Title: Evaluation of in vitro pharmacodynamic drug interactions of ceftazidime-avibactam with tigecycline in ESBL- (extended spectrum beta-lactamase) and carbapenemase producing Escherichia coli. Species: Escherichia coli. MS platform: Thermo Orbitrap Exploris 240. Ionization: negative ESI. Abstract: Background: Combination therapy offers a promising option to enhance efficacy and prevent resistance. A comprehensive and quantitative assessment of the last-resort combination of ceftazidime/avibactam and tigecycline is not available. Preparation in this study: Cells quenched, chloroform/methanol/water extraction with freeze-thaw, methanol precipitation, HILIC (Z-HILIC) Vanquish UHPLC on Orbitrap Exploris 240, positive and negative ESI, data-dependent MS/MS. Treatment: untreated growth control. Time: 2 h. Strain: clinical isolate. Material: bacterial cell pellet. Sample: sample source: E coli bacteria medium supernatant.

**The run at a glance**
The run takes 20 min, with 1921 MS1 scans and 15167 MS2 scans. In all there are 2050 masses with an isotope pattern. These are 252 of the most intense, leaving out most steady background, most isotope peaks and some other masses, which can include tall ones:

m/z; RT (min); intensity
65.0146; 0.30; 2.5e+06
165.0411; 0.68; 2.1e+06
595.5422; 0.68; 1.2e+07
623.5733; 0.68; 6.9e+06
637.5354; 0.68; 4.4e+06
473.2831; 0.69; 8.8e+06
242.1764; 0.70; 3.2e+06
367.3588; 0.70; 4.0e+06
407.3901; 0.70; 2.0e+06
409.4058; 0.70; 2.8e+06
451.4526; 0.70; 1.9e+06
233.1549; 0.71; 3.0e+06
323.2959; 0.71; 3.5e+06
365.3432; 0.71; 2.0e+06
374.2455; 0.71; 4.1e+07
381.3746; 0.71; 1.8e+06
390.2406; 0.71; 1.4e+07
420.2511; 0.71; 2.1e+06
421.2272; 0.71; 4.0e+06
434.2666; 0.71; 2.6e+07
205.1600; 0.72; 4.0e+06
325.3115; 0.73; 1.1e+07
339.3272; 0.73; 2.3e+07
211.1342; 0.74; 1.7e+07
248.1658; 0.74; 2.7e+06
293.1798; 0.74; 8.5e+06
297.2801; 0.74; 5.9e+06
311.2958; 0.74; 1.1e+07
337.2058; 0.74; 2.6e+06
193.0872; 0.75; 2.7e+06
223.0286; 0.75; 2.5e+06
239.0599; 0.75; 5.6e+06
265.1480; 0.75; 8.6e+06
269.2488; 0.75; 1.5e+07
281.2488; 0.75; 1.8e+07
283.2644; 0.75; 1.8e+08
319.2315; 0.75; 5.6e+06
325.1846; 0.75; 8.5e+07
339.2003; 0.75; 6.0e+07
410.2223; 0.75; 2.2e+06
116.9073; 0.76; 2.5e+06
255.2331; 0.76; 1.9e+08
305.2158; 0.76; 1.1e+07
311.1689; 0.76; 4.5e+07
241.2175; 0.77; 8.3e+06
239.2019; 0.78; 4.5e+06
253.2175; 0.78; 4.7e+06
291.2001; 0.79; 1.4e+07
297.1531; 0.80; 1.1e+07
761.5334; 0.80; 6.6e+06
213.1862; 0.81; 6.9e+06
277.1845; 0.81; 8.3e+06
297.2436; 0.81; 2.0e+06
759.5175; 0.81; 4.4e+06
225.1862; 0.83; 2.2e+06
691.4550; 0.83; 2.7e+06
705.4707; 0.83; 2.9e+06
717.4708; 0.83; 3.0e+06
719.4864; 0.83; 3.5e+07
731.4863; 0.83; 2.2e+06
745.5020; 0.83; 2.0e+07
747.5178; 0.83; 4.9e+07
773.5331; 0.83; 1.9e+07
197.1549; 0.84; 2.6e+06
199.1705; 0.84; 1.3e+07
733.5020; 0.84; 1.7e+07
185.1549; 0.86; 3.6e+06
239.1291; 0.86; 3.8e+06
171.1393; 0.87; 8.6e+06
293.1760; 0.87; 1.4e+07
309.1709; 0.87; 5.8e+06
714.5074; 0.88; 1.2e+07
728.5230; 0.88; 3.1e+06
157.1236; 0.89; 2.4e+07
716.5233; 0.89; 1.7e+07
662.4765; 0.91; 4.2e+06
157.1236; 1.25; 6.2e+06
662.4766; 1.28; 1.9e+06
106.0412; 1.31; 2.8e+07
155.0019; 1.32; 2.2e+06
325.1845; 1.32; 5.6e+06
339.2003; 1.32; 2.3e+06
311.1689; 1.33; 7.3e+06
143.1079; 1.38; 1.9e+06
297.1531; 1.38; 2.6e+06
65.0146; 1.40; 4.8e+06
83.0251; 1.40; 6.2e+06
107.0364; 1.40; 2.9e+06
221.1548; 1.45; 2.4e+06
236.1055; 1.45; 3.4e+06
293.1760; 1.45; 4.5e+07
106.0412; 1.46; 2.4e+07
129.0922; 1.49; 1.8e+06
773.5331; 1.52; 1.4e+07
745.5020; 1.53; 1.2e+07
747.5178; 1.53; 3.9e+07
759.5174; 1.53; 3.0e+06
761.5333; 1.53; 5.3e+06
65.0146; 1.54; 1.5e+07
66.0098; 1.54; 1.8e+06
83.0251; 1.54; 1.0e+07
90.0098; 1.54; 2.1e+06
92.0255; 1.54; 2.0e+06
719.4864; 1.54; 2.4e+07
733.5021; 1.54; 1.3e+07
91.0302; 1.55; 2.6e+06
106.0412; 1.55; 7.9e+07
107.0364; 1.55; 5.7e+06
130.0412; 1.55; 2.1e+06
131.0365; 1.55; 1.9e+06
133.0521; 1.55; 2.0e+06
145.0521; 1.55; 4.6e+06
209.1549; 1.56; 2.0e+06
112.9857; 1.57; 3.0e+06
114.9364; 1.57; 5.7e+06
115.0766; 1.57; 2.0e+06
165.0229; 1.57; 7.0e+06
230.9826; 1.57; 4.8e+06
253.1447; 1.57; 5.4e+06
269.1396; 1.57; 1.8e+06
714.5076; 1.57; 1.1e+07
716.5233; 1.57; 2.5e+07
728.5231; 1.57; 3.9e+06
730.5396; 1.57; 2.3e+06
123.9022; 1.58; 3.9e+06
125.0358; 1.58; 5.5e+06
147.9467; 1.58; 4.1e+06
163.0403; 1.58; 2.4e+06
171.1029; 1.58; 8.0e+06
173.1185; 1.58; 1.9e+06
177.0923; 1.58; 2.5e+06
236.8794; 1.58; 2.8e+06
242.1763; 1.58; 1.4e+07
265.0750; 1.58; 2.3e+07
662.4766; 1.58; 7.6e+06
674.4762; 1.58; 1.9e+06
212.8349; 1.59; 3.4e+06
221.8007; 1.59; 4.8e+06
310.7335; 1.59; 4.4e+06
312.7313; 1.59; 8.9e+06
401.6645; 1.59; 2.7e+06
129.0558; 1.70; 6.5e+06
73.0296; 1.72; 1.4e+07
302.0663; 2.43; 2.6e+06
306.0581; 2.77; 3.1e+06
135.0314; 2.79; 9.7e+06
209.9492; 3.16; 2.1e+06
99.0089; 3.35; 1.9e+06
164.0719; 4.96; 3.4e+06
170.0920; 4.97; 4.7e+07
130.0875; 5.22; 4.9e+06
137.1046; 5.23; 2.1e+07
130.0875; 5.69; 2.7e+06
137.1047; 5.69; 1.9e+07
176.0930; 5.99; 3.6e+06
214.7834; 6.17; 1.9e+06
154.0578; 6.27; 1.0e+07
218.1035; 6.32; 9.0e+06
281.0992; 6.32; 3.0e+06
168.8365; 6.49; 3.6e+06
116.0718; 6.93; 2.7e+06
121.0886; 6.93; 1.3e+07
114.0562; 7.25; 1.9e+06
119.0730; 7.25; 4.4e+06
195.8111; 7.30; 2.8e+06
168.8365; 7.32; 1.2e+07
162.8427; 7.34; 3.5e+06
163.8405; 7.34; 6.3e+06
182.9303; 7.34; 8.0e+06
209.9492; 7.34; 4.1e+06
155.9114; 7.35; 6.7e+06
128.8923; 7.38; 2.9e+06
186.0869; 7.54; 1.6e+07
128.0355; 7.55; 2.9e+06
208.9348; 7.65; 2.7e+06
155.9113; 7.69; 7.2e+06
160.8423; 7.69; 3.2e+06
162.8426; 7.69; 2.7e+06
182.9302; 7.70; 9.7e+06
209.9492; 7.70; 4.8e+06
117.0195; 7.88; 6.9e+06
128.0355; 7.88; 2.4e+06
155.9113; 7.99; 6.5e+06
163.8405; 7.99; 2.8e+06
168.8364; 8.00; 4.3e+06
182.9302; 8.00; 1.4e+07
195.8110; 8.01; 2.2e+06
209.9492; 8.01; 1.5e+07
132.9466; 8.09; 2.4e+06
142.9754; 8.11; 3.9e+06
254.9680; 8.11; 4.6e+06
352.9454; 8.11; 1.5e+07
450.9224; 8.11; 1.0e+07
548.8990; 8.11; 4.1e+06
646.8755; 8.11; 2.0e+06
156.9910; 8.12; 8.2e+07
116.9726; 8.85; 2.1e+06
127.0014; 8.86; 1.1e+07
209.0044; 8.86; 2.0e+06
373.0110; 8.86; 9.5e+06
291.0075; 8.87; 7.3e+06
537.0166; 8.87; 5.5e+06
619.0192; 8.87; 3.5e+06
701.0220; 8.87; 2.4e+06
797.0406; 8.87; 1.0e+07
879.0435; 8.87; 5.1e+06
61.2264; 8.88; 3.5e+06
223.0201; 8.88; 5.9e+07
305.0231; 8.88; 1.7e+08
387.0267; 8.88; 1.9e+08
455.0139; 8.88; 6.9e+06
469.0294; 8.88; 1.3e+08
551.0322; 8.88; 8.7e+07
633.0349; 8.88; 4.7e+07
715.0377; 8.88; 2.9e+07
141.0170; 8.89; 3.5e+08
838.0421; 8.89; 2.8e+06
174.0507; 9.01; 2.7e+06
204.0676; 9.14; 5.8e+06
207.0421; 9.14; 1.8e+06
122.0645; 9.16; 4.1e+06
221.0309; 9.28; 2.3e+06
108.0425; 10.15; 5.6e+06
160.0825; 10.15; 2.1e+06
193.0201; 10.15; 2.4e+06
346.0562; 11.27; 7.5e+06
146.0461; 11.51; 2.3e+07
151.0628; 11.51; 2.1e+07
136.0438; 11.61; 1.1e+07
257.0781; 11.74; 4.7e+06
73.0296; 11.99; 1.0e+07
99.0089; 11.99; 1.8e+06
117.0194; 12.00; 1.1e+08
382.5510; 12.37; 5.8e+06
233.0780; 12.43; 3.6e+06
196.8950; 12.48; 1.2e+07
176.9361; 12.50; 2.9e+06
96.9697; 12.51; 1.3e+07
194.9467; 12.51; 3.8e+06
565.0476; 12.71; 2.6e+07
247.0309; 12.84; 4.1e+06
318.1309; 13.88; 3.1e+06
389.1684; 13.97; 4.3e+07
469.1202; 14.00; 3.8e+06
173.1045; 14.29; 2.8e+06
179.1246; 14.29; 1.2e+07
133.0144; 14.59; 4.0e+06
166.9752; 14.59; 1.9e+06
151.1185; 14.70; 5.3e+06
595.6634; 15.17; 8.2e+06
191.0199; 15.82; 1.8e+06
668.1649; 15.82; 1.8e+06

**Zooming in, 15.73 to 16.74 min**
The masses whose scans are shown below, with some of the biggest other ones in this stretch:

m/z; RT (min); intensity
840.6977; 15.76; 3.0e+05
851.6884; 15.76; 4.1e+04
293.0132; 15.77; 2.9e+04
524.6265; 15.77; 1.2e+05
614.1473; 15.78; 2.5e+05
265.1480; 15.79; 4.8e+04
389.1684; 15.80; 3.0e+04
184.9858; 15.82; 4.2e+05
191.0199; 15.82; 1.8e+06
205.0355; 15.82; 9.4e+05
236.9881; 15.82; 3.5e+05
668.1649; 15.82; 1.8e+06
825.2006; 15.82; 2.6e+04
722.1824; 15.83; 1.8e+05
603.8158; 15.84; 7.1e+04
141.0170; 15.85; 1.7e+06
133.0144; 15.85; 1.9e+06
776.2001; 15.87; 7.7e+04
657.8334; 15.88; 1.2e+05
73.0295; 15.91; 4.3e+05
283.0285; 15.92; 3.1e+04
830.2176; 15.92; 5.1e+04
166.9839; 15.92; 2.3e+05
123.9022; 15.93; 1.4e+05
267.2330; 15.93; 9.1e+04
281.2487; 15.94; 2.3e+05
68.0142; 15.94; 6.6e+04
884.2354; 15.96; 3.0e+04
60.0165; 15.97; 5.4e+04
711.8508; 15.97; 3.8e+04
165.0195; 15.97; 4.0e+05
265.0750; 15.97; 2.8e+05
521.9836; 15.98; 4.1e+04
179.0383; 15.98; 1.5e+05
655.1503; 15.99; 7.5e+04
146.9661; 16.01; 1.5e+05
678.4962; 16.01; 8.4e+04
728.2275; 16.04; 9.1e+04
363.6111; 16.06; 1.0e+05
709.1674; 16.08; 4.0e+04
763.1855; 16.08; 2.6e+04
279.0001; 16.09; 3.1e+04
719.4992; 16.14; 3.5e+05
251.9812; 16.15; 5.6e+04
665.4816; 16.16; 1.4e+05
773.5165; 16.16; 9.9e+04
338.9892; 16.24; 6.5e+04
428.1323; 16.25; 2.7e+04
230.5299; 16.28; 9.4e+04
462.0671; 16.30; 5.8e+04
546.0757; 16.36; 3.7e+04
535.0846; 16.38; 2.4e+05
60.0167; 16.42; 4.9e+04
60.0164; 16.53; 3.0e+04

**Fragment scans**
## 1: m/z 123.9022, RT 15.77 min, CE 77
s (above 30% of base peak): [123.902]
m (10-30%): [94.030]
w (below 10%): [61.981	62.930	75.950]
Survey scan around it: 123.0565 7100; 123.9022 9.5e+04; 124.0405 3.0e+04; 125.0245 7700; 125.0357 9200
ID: Likely inorganic or metal-containing ion. (p = 0.65)

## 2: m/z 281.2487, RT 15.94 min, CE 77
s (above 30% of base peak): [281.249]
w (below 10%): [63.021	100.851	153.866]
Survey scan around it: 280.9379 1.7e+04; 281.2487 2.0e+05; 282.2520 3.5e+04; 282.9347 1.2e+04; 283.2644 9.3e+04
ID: Ion formula C18H33O2-; adduct and structure open.

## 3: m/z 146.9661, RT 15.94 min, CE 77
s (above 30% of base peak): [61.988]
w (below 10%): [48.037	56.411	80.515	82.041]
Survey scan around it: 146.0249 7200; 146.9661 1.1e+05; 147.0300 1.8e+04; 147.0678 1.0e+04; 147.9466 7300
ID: Likely inorganic or metal-containing ion. This scan alone may not settle the call. (p = 0.78)

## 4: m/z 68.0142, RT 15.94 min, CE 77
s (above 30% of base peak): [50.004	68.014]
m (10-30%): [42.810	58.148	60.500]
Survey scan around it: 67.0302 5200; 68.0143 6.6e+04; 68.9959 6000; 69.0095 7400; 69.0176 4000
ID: Ion C3H2NO-, likely [M-H]- of C3H3NO; structure open. This scan alone may not settle the call. (p = 0.91).
Peak formulas, by exact mass: 50.004 C3N- (loss of H2O); 68.014 C3H2NO- (precursor)

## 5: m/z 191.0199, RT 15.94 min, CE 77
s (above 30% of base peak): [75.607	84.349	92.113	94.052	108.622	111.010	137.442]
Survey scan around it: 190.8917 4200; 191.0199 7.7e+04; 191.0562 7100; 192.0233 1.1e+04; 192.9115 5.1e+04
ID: Ion formula C6H7O7-; adduct and structure open. This scan alone may not settle the call. Some main peaks are unassigned, so the spectrum may be mixed.

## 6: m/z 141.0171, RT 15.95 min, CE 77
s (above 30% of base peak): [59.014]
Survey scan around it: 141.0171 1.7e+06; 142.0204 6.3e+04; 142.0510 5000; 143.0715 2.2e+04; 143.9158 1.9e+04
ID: Ion formula C4H6NaO4-; adduct and structure open. Another ion of the same compound would help confirm this. (p = 0.90).
Peak formulas, by exact mass: 59.014 C2H3O2- (loss of C2H3NaO2)

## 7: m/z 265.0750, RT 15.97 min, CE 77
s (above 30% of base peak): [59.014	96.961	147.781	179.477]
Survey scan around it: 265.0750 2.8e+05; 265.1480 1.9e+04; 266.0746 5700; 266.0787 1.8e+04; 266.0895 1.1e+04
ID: Ion C10H17O6S-, likely [M-H]- of C10H18O6S; structure open. This scan alone may not settle the call. (p = 0.77).
Peak formulas, by exact mass: 59.014 C2H3O2-; 96.961 HO4S- (loss of C10H16O2)

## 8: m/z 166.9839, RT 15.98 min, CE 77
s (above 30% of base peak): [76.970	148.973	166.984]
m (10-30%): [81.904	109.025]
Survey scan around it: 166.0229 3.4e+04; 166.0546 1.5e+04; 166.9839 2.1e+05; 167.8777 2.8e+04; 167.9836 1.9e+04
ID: Tentative composition C4H7O3S2-. This scan alone may not settle the call. (p = 0.83).
Peak formulas, by exact mass: 76.970 CHO2S- (loss of C3H6OS); 148.973 C4H5O2S2- (loss of H2O); 166.984 C4H7O3S2- (precursor)

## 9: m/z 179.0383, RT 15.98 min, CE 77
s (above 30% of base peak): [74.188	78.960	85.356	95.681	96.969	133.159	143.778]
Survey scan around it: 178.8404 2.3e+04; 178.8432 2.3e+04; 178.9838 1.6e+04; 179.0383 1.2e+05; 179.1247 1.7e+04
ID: Likely inorganic or metal-containing ion. This scan alone may not settle the call. (p = 0.78)

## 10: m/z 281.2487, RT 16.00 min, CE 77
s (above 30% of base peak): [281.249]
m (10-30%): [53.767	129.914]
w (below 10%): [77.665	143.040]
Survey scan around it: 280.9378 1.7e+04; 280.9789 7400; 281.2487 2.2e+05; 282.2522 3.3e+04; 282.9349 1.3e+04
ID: Ion formula C18H33O2-; adduct and structure open. This scan alone may not settle the call.

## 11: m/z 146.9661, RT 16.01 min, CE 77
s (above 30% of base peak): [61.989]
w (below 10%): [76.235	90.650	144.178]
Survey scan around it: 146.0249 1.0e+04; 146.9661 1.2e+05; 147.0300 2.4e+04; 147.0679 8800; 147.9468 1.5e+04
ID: Likely inorganic or metal-containing ion. This scan alone may not settle the call. (p = 0.78)

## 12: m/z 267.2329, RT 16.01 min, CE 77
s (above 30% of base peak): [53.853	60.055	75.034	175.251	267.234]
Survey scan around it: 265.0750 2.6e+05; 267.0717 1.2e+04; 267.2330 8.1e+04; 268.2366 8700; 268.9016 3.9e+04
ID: Tentative composition C17H31O2-. This scan alone may not settle the call. Some main peaks are unassigned, so the spectrum may be mixed.

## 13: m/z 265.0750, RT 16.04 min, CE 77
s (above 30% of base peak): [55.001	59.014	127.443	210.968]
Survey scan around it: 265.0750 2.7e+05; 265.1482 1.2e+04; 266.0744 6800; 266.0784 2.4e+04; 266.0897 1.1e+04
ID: Ion formula C10H17O6S-; adduct and structure open. This scan alone may not settle the call. Some main peaks are unassigned, so the spectrum may be mixed.

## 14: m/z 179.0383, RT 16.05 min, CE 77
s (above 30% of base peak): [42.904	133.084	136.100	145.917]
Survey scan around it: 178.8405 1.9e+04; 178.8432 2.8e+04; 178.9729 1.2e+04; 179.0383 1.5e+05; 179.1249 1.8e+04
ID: Tentative composition C6H11O4S-. This scan alone may not settle the call. Some main peaks are unassigned, so the spectrum may be mixed.

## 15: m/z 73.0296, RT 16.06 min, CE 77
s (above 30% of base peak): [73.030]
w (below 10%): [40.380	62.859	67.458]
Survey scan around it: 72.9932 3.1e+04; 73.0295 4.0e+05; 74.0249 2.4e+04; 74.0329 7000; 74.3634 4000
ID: Tentative composition C3H5O2-. This scan alone may not settle the call.

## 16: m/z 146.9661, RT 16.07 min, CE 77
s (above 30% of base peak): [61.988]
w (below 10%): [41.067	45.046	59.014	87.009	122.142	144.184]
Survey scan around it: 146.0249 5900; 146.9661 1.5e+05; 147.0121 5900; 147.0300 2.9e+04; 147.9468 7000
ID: Likely inorganic or metal-containing ion. This scan alone may not settle the call. (p = 0.78)

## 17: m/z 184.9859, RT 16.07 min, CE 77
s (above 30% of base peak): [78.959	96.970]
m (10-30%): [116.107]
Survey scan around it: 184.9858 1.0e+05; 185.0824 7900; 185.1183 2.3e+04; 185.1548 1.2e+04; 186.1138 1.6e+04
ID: [M-H]- of C3H7O7P; a weak lead is 3-phosphoglyceric acid, O=C(O)C(O)COP(=O)(O)O or something close to it. (p = 0.52).
Peak formulas, by exact mass: 78.959 O3P- (loss of C3H6O4); 96.970 H2O4P- (loss of C3H4O3)
Structure candidates for C3H7O7P [M-H]-, most likely first: 3-phosphoglyceric acid, O=C(O)C(O)COP(=O)(O)O 0.41; 2-phosphoglyceric acid, O=C(O)C(CO)OP(=O)(O)O 0.23; (3-hydroperoxy-2-oxopropyl) dihydrogen phosphate, O=C(COO)COP(=O)(O)O 0.05; none of these 0.31

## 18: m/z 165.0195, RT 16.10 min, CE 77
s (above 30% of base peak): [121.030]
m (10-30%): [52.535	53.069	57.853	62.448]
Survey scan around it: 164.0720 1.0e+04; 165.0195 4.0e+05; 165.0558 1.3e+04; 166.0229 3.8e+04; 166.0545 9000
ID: Ion C8H5O4-, likely [M-H]- of C8H6O4; structure open. This scan alone may not settle the call. (p = 0.85).
Peak formulas, by exact mass: 121.030 C7H5O2- (loss of CO2)

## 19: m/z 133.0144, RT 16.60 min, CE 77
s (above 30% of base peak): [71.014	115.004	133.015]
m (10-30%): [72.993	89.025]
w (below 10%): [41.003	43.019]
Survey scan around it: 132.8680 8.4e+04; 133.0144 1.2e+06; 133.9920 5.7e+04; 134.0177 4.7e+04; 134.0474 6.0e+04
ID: [M-H]- of Malic acid (C4H6O5); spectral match. O=C(O)CC(O)C(=O)O. Class: Organic acids and derivatives > Hydroxy acids and derivatives.
Peak formulas, by exact mass: 41.003 C2HO- (loss of C2H4O4); 43.019 C2H3O- (loss of C2H2O4); 71.014 C3H3O2- (loss of CH2O3); 72.993 C2HO3- (loss of C2H4O2); 89.025 C3H5O3- (loss of CO2); 115.004 C4H3O4- (loss of H2O); 133.015 C4H5O5- (precursor)

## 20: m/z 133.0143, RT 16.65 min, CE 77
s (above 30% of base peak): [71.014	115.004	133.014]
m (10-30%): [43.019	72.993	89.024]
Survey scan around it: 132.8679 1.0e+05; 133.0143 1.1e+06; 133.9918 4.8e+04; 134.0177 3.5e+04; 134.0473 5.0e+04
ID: Neutral formula C4H6O5 ([M-H]-); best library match Malic acid, SMILES O=C(O)CC(O)C(=O)O. Belongs to Organic acids and derivatives > Hydroxy acids and derivatives.
Peak formulas, by exact mass: 43.019 C2H3O- (loss of C2H2O4); 71.014 C3H3O2- (loss of CH2O3); 72.993 C2HO3- (loss of C2H4O2); 89.024 C3H5O3- (loss of CO2); 115.004 C4H3O4- (loss of H2O); 133.014 C4H5O5- (precursor)

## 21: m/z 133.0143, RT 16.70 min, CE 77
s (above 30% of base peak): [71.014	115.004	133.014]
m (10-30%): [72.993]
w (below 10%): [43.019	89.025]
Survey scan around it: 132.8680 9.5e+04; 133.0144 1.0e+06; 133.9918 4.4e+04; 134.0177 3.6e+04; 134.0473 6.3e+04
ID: Malic acid, C4H6O5, [M-H]-, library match (level 2). SMILES O=C(O)CC(O)C(=O)O. Class: Hydroxy acids and derivatives.
Peak formulas, by exact mass: 43.019 C2H3O- (loss of C2H2O4); 71.014 C3H3O2- (loss of CH2O3); 72.993 C2HO3- (loss of C2H4O2); 89.025 C3H5O3- (loss of CO2); 115.004 C4H3O4- (loss of H2O); 133.014 C4H5O5- (precursor)

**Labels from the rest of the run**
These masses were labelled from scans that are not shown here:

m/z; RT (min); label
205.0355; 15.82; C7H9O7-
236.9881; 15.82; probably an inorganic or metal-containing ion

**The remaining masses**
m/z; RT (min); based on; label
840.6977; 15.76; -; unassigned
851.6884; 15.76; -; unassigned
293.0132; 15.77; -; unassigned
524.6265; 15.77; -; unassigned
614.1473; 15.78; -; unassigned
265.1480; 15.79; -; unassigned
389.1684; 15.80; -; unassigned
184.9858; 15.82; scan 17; tentatively 3-phosphoglyceric acid or an isomer, C3H7O7P [M-H]-
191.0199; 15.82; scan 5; probably C6H7O7- (the spectrum may be mixed)
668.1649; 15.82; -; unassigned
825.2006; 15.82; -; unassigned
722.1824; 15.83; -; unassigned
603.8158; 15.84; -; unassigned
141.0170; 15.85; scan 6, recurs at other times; probably C4H6NaO4- (perhaps background, or a peak's tail)
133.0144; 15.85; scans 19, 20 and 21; putatively Malic acid, C4H6O5 [M-H]-
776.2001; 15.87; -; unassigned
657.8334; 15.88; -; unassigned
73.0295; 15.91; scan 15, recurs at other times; tentatively C3H5O2- (perhaps background, or a peak's tail)
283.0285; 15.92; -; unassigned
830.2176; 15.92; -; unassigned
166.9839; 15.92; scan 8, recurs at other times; tentatively C4H7O3S2- (perhaps background, or a peak's tail)
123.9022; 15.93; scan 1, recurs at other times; probably an inorganic or metal-containing ion (perhaps background, or a peak's tail)
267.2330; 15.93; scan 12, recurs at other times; tentatively C17H31O2- (the spectrum may be mixed) (perhaps background, or a peak's tail)
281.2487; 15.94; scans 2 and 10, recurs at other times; probably C18H33O2- (perhaps background, or a peak's tail)
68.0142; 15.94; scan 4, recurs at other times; probably C3H3NO [M-H]- (perhaps background, or a peak's tail)
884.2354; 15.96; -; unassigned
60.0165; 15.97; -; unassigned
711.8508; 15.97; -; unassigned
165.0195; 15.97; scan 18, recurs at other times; probably C8H6O4 [M-H]- (perhaps background, or a peak's tail)
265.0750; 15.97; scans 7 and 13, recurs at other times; probably C10H18O6S [M-H]- (perhaps background, or a peak's tail)
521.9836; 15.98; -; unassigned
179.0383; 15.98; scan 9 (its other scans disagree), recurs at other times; probably an inorganic or metal-containing ion (perhaps background, or a peak's tail)
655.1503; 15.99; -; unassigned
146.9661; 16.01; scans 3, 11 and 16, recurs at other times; probably an inorganic or metal-containing ion (perhaps background, or a peak's tail)
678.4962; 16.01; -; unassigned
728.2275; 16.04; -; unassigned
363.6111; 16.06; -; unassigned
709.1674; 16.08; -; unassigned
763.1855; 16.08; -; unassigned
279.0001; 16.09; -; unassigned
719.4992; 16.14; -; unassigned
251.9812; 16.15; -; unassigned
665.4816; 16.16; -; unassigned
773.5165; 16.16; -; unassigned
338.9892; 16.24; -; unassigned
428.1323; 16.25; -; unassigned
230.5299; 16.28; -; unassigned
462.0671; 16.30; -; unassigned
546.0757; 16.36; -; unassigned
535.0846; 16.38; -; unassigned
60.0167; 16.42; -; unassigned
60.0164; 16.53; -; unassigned